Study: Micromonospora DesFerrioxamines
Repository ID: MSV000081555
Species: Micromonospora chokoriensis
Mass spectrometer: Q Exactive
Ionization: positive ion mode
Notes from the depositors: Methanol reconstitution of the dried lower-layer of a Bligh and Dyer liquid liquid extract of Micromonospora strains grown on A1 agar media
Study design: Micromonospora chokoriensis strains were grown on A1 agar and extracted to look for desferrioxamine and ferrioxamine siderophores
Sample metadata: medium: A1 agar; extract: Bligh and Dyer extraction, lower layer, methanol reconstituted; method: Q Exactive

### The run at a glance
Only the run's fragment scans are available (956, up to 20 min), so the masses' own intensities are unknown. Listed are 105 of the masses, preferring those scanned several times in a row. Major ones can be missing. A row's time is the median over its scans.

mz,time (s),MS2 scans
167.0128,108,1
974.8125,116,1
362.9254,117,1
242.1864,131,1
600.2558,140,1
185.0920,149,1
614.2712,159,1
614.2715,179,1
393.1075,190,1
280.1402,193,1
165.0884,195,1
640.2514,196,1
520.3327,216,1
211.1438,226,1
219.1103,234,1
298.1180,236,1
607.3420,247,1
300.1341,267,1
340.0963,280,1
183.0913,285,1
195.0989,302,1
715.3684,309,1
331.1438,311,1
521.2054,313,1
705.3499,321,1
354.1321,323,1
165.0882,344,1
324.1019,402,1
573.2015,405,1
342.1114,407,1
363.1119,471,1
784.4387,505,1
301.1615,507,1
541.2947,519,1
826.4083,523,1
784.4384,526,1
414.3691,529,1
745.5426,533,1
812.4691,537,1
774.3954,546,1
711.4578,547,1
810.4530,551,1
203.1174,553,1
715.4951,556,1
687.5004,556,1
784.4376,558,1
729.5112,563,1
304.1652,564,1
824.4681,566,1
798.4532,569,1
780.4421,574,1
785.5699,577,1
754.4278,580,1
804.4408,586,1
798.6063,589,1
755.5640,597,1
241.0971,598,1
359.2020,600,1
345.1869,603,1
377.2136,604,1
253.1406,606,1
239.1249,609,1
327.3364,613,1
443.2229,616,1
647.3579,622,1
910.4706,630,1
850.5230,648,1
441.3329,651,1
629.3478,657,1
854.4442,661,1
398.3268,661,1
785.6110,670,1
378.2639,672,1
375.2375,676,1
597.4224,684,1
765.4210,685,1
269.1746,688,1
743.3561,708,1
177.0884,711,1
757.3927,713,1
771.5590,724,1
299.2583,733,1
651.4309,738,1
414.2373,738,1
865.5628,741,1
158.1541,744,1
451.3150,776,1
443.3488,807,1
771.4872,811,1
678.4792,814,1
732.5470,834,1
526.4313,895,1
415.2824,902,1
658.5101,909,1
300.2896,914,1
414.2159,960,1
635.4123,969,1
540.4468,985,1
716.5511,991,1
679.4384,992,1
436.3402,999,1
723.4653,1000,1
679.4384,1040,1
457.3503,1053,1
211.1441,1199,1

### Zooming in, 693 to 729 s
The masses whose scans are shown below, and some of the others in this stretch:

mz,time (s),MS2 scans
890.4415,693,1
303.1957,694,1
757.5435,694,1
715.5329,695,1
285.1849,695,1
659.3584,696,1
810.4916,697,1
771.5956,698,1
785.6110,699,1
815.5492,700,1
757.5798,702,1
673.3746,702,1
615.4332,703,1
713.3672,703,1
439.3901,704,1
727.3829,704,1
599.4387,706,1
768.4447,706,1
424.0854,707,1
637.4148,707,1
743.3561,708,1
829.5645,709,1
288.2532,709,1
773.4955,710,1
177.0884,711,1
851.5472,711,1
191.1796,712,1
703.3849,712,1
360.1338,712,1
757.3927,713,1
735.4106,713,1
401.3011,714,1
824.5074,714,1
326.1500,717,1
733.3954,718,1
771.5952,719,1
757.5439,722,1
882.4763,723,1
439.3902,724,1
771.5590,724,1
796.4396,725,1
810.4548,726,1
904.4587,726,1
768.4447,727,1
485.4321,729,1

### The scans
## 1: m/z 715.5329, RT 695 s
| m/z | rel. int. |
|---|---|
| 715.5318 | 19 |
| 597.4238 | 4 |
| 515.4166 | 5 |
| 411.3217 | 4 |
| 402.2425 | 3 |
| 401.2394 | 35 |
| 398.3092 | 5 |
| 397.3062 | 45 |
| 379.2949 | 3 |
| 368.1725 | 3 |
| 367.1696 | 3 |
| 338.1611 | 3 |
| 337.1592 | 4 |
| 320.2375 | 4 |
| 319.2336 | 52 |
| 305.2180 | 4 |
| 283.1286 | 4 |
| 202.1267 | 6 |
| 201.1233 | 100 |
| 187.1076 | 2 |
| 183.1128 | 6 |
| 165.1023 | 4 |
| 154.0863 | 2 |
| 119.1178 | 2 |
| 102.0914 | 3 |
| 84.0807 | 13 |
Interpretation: [M+H]+ of C36H70N6O8; a weak lead is CCCCCCCCCCCCC(=O)N(O)CCCCCNC(=O)CCC(=O)N(O)CCCCCNC(=O)CCC(=O)N(O)CCCCCN or something close to it. Confidence 0.52.
Structure candidates for C36H70N6O8 [M+H]+, most likely first: 0.31 CCCCCCCCCCCCC(=O)N(O)CCCCCNC(=O)CCC(=O)N(O)CCCCCNC(=O)CCC(=O)N(O)CCCCCN; 0.29 CC(C)CCCCCCCCCC(=O)N(O)CCCCCNC(=O)CCC(=O)N(O)CCCCCNC(=O)CCC(=O)N(O)CCCCCN; 0.40 something else
Assigned peaks: 715.5318 precursor; 515.4166 C27H55N4O5+; 411.3217 C23H43N2O4+; 401.2394 C18H33N4O6+; 397.3062 C22H41N2O4+; 337.1592 C25H21O+; 319.2336 C14H31N4O4+; 305.2180 C13H29N4O4+; 201.1233 C9H17N2O3+; 183.1128 C9H15N2O2+; 84.0807 C5H10N+

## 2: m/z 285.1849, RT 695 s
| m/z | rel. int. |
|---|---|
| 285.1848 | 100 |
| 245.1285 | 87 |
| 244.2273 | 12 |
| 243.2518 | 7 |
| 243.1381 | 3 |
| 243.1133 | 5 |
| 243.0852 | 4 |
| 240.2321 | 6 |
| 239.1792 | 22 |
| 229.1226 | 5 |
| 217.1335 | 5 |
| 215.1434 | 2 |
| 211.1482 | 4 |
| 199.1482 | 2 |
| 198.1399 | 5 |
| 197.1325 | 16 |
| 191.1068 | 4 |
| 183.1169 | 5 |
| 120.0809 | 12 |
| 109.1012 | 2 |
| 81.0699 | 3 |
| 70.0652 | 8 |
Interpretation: Mass differences fit CH2O2 to 239.1792. Small ions: 120.0809 C8H10N+, 70.0652 C4H8N+.

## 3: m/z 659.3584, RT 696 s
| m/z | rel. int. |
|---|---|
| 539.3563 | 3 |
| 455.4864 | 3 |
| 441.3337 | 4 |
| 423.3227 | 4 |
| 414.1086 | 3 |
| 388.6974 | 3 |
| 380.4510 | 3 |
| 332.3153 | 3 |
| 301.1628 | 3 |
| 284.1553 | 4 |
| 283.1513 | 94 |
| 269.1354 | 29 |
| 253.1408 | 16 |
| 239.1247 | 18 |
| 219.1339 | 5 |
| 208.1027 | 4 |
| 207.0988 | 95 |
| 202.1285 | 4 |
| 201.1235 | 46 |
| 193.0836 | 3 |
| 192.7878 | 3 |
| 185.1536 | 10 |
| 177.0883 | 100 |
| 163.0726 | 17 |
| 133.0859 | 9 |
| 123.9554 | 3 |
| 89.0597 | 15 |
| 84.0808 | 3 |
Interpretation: Small ions: 133.0859 C6H13O3+, 89.0597 C4H9O2+. Often a marker: 89.0597 (polyethylene glycol unit); isomers are possible.

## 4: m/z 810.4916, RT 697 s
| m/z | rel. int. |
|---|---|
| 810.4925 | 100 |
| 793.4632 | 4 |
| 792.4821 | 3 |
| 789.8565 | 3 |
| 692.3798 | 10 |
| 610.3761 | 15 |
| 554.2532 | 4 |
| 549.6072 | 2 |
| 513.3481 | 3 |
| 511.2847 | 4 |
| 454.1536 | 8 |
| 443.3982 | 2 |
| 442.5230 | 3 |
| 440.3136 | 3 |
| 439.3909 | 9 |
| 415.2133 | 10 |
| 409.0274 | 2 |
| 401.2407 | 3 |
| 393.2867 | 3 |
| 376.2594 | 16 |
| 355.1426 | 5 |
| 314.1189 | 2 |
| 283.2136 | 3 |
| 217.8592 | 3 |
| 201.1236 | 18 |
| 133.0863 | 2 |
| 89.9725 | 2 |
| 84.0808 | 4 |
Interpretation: Mass differences fit H2O to 792.4821. Small ions: 133.0863 C6H13O3+, 84.0808 C5H10N+. Often a marker: 84.0808 (lysine or pipecolate immonium); isomers are possible.

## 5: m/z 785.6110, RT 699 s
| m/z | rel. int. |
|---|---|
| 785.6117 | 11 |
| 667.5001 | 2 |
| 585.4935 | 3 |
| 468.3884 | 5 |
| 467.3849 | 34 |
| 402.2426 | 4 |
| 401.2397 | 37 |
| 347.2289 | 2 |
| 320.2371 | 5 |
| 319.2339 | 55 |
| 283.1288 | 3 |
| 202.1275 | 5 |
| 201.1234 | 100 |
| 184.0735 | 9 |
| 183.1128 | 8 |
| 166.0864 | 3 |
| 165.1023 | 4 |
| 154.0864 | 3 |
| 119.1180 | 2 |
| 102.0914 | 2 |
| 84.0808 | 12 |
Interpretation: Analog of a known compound (CCCCCCCCCCCCCC(=O)N(O)CCCCCNC(=O)CCC(=O)N(O)CCCCCNC(=O)CCC(=O)N(O)CCCCCN); mass difference +56.0626, +C4H8. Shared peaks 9, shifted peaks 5. Formula C41H80N6O8, [M+H]+. Most simply C4H8 more (longer chain), position undetermined. The link is tentative.
Assigned peaks: 785.6117 precursor; 667.5001 C36H67N4O7+; 467.3849 C27H51N2O4+; 401.2397 C18H33N4O6+; 283.1288 C13H19N2O5+; 201.1234 C9H17N2O3+; 183.1128 C9H15N2O2+; 165.1023 C9H13N2O+

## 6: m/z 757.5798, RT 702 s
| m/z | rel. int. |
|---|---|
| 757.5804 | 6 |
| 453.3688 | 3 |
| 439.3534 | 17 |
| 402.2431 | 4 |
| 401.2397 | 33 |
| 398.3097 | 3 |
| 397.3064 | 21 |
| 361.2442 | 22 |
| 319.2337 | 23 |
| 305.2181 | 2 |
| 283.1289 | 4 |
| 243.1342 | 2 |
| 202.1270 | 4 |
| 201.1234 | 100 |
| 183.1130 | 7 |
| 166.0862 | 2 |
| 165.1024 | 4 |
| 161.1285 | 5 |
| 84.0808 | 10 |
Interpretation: Ion C39H77N6O8+, likely [M+H]+ of C39H76N6O8; structure open. Confidence 0.97. Likely class: Fatty Acyls.
Structure candidates for C39H76N6O8 [M+H]+, most likely first: 0.25 CCCCCCCCCCCCCCCC(=O)N(O)CCCCCNC(=O)CCC(=O)N(O)CCCCCNC(=O)CCC(=O)N(O)CCCCCN; 0.03 CCCCCCCCCCCCCCCCCC(=O)N(O)CCCNC(=O)CCC(=O)N(O)CCCCCNC(=O)CCC(=O)N(O)CCCCCN (in silico); 0.72 something else
Assigned peaks: 757.5804 precursor; 439.3534 C25H47N2O4+; 401.2397 C18H33N4O6+; 361.2442 C16H33N4O5+; 319.2337 C14H31N4O4+; 283.1289 C13H19N2O5+; 201.1234 C9H17N2O3+; 183.1130 C9H15N2O2+; 161.1285 C7H17N2O2+; 84.0808 C5H10N+

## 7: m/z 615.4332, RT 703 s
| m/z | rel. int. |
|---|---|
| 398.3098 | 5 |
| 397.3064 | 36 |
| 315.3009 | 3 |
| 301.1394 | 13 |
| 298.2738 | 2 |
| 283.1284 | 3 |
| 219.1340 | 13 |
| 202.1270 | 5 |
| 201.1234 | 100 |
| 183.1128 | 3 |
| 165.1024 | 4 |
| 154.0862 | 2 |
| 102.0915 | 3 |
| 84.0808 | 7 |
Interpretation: [M+H]+ of C31H58N4O8; a weak lead is CC(C)CCCCCCCCCC(=O)N(O)CCCCCNC(=O)CCC(=O)N(O)CCCCCNC(=O)CCC(=O)O or something close to it. Confidence 0.62.
Structure candidates for C31H58N4O8 [M+H]+, most likely first: 0.16 CC(C)CCCCCCCCCC(=O)N(O)CCCCCNC(=O)CCC(=O)N(O)CCCCCNC(=O)CCC(=O)O; 0.04 CCCCCCCCCCCCC(=O)N(O)CCCCCNC(=O)CCC(=O)N(O)CCCCCNC(=O)CCC(=O)O (in silico); 0.80 something else
Assigned peaks: 397.3064 C22H41N2O4+; 301.1394 C13H21N2O6+; 219.1340 C9H19N2O4+; 201.1234 C9H17N2O3+; 84.0808 C5H10N+

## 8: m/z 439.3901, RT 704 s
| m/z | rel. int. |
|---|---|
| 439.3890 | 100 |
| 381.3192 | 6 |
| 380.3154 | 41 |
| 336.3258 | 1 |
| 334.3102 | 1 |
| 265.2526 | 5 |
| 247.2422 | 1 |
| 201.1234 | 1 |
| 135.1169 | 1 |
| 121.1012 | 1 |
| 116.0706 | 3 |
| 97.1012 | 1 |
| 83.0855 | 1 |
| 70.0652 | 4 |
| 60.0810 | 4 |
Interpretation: Candidate ion formulas, none certain: C26H51N2O3+, score 0.58. Top candidate: [M+H]+ of C26H50N2O3. If C26H51N2O3+: fragments: 380.3154 C23H42NO3+, 265.2526 C18H33O+, 116.0706 C5H10NO2+, 70.0652 C4H8N+, 60.0810 C3H10N+.

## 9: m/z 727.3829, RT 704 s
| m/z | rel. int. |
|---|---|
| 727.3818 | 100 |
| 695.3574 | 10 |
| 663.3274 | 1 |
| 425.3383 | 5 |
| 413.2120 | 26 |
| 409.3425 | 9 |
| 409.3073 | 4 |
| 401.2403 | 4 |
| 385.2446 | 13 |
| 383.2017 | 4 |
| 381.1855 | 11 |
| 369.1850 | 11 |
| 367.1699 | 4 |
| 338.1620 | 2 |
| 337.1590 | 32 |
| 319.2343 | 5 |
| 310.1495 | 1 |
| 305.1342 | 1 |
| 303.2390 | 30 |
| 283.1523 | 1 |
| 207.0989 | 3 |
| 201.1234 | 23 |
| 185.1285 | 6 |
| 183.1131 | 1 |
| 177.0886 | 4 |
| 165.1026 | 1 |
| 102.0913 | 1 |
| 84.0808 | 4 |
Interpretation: Mass differences fit CH4O to 695.3574. Small ions: 84.0808 C5H10N+.

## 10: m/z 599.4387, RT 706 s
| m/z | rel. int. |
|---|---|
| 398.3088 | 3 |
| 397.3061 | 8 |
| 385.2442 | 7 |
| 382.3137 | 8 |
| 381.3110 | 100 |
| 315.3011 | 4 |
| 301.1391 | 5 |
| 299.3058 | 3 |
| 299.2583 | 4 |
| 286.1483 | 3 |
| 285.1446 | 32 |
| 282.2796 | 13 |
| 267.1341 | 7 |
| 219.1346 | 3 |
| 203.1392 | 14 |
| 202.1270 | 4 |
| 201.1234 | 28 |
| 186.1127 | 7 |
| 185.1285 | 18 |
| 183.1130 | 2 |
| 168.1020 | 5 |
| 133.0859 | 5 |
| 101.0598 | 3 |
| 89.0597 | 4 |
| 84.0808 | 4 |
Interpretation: Candidate ion formulas, none certain: C31H59N4O7+, score 0.09.

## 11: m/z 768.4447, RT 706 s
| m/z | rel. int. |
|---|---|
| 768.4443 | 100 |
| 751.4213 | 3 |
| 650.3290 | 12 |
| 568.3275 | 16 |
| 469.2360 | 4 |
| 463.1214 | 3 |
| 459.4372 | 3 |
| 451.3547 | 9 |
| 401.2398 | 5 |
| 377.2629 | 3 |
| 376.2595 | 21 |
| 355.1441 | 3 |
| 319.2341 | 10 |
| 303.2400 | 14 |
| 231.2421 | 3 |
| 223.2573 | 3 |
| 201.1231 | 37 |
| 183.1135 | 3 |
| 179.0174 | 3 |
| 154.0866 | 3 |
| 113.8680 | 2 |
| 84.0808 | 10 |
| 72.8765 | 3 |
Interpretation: Small ions: 154.0866 C8H12NO2+, 84.0808 C5H10N+. Often a marker: 84.0808 (lysine or pipecolate immonium); isomers are possible.

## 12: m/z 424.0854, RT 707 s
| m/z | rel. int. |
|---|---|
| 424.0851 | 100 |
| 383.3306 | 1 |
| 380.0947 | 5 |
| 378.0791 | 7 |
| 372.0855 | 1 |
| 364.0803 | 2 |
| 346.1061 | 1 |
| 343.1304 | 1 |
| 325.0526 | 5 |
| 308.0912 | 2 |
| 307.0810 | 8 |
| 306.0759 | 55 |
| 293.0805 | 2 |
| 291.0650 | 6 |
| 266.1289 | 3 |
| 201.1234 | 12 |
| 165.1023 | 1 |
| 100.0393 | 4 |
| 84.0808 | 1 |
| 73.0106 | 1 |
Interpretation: Probably not a sample metabolite as such: iron adduct ion, FeC15H28O8S+. Confidence 0.55.

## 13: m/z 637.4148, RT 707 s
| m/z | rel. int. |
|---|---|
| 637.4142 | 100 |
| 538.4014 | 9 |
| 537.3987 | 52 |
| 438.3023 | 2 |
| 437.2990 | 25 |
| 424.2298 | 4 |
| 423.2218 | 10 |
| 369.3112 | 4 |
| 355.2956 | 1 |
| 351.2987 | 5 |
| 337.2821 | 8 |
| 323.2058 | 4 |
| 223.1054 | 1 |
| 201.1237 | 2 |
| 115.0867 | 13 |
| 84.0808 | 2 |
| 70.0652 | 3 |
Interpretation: Elutes with scan 7, and the two masses fit one molecule, C31H58N4O8, as [M+H]+ there and [M+Na]+ here. So this ion is probably C31H58N4NaO8+.
Assigned peaks: 637.4142 precursor; 537.3987 C27H54N4NaO5+; 437.2990 C22H42N2NaO5+; 424.2298 C20H35NNaO7+; 423.2218 C18H32N4NaO6+; 369.3112 C21H41N2O3+; 351.2987 C19H40N2NaO2+; 115.0867 C5H11N2O+; 70.0652 C4H8N+

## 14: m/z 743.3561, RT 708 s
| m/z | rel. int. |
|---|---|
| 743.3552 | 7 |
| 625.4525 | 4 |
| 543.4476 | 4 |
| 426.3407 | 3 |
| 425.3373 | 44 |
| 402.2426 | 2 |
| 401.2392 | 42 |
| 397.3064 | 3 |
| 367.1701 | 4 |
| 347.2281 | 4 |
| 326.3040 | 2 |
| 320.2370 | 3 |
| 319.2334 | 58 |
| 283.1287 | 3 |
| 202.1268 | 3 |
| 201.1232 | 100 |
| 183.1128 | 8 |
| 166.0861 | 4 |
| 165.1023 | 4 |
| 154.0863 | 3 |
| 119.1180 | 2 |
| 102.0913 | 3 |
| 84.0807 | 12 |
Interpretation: Small ions: 84.0807 C5H10N+. Candidate ion formulas, none certain: C39H55N2O10S+, score 0.22.

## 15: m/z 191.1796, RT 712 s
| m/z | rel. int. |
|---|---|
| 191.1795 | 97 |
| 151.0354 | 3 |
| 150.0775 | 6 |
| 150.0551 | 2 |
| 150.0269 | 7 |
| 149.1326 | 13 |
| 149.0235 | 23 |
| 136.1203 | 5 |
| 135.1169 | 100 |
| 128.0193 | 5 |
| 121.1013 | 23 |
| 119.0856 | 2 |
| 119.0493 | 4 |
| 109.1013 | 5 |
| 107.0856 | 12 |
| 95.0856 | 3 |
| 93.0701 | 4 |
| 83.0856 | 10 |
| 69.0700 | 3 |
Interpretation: Ion formula C14H23+; adduct and structure open. Confidence 1.00.
Structure candidates for C14H24O [M+H-H2O]+, most likely first: 0.08 CC(C)=CC1(O)C2(C)CCC(C2)C1(C)C; 0.04 2-methyl-4-(2,6,6-trimethylcyclohexen-1-yl)but-3-en-2-ol, CC1=C(C=CC(C)(C)O)C(C)(C)CCC1; 0.03 1,2,3,3,5,6-hexamethylbicyclo[2.2.2]oct-5-en-2-ol, CC1=C(C)C2(C)CCC1C(C)(C)C2(C)O; 0.85 something else
Assigned peaks: 191.1795 precursor; 149.1326 C11H17+ loss of C3H6; 135.1169 C10H15+ loss of C4H8; 121.1013 C9H13+ loss of C5H10; 109.1013 C8H13+ loss of C6H10; 107.0856 C8H11+ loss of C6H12; 83.0856 C6H11+

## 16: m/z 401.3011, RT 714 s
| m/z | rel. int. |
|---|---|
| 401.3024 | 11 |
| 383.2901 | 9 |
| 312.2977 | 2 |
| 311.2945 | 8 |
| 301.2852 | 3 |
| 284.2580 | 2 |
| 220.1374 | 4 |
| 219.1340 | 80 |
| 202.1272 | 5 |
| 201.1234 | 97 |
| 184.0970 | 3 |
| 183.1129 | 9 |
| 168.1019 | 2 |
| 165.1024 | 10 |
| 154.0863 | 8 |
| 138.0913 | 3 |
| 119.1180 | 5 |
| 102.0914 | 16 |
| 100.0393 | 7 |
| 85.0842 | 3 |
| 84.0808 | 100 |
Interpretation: Best formula C21H40N2O5 as [M+H]+; not identified further.
Assigned peaks: 401.3024 precursor; 383.2901 C21H39N2O4+ loss of H2O; 311.2945 C20H39O2+ loss of CH2N2O3; 219.1340 C9H19N2O4+; 201.1234 C9H17N2O3+; 183.1129 C9H15N2O2+; 165.1024 C9H13N2O+; 154.0863 C8H12NO2+; 119.1180 C5H15N2O+; 102.0914 C5H12NO+; 100.0393 C4H6NO2+; 84.0808 C5H10N+

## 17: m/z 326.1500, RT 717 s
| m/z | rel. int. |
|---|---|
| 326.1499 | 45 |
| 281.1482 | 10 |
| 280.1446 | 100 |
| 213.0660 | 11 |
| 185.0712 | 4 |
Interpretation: Ion C18H20N3O3+, likely [M+H]+ of C18H19N3O3; structure open. Confidence 0.99.
Structure candidates for C18H19N3O3 [M+H]+, most likely first: 0.13 CCC(C)C(NC(=O)c1cc2c(cn1)[nH]c1ccccc12)C(=O)O; 0.06 CCC(C)C(NC(=O)c1nccc2c1[nH]c1ccccc12)C(=O)O (in silico); 0.81 something else
Assigned peaks: 326.1499 precursor; 280.1446 C17H18N3O+ loss of CH2O2; 213.0660 C12H9N2O2+; 185.0712 C11H9N2O+

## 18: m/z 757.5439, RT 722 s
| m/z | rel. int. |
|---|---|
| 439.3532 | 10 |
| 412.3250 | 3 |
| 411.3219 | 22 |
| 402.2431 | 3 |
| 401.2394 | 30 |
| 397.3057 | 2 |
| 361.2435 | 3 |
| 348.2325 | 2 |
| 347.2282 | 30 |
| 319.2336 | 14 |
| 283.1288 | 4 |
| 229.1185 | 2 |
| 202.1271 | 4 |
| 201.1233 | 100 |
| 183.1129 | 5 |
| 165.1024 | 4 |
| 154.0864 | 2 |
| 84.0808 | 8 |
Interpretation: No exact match. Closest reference: a known compound, CCCCCCCCCCCCCC(=O)N(O)CCCCCNC(=O)CCC(=O)N(O)CCCCCNC(=O)CCC(=O)N(O)CCCCCN ([M+H]+ 729.5484), shifted by +27.9949 (+CO). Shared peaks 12, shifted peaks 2. Ion C38H73N6O9+, neutral C38H72N6O9. The scaffold is a hypothesis.
Assigned peaks: 401.2394 C18H33N4O6+; 347.2282 C15H31N4O5+; 283.1288 C13H19N2O5+; 229.1185 C10H17N2O4+; 201.1233 C9H17N2O3+; 183.1129 C9H15N2O2+; 165.1024 C9H13N2O+

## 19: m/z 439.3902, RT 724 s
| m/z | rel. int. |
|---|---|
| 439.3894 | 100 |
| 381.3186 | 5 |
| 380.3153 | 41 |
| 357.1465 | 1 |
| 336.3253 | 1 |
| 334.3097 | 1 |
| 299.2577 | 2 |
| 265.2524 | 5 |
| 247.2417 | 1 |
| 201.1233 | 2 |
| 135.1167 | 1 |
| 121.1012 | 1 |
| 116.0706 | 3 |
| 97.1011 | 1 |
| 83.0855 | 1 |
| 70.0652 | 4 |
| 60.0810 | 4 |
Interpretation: Small ions: 116.0706 C5H10NO2+, 70.0652 C4H8N+, 60.0810 C3H10N+. Candidate ion formulas, none certain: C26H51N2O3+, score 0.31.

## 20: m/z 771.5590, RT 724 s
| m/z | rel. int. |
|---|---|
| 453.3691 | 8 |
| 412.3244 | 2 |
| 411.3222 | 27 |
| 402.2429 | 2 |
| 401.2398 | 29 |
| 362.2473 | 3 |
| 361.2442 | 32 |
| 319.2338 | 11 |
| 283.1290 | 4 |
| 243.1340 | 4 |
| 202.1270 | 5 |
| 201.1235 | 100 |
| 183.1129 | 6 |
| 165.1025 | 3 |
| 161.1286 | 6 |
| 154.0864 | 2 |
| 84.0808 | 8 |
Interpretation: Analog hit: a known compound | CCCCCCCCCCCCCC(=O)N(O)CCCCCNC(=O)CCC(=O)N(O)CCCCCNC(=O)CCC(=O)N(O)CCCCCN | [M+H]+ | delta +42.0106 | +C2H2O. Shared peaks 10, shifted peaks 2. That gives C39H74N6O9 ([M+H]+). Treat the relationship as a lead only.
Assigned peaks: 401.2398 C18H33N4O6+; 283.1290 C13H19N2O5+; 243.1340 C11H19N2O4+; 201.1235 C9H17N2O3+; 183.1129 C9H15N2O2+; 165.1025 C9H13N2O+

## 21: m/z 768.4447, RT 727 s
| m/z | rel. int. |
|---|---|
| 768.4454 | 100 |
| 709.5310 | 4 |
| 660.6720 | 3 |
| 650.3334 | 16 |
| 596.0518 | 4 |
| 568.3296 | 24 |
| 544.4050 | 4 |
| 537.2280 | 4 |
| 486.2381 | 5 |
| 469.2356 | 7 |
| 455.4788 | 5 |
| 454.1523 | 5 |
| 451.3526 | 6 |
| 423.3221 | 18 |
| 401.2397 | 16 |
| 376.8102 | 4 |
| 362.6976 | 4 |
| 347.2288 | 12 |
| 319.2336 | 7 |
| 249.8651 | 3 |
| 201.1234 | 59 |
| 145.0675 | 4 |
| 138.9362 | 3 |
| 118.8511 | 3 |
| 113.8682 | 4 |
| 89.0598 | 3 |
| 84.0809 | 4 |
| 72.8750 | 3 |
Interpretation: Small ions: 89.0598 C4H9O2+, 84.0809 C5H10N+.

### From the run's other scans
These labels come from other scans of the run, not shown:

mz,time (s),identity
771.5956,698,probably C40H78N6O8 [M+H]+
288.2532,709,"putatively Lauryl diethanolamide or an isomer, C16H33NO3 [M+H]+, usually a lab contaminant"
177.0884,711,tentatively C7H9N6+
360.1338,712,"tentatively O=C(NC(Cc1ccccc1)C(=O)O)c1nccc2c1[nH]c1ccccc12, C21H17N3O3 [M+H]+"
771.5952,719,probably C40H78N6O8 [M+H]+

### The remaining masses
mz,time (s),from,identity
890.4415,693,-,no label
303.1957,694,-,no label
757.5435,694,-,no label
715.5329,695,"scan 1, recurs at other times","tentatively CCCCCCCCCCCCC(=O)N(O)CCCCCNC(=O)CCC(=O)N(O)CCCCCNC(=O)CCC(=O)N(O)CCCCCN or an isomer, C36H70N6O8 [M+H]+ (perhaps background, or a peak's tail)"
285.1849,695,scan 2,no label
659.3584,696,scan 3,no label
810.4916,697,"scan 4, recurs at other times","no label (perhaps background, or a peak's tail)"
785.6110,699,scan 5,probably C41H80N6O8 [M+H]+
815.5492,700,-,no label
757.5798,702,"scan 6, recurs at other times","probably C39H76N6O8 [M+H]+ (perhaps background, or a peak's tail)"
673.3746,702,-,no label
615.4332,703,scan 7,"tentatively CC(C)CCCCCCCCCC(=O)N(O)CCCCCNC(=O)CCC(=O)N(O)CCCCCNC(=O)CCC(=O)O or an isomer, C31H58N4O8 [M+H]+"
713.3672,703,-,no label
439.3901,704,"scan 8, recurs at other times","no label (perhaps background, or a peak's tail)"
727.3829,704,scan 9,no label
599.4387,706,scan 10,no label
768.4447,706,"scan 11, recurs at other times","no label (perhaps background, or a peak's tail)"
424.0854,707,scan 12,probably an iron adduct ion
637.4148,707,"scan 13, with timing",probably [M+Na]+ of the molecule that gives 615.4332 (C31H58N4O8)
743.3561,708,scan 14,no label
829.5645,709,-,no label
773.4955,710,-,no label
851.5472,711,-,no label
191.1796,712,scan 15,C14H23+
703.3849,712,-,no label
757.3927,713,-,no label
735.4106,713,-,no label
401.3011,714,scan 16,probably C21H40N2O5 [M+H]+
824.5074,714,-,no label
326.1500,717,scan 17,probably C18H19N3O3 [M+H]+
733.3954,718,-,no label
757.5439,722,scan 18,probably C38H72N6O9 [M+H]+
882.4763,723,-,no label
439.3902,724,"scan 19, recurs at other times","no label (perhaps background, or a peak's tail)"
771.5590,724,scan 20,probably C39H74N6O9 [M+H]+
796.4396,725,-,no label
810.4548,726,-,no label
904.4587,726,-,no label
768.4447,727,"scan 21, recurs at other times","no label (perhaps background, or a peak's tail)"
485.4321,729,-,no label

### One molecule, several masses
- At 703 s, 2 masses probably come from one molecule, tentatively CC(C)CCCCCCCCCC(=O)N(O)CCCCCNC(=O)CCC(=O)N(O)CCCCCNC(=O)CCC(=O)O or an isomer (C31H58N4O8): 615.4332 [M+H]+ and 637.4148 [M+Na]+.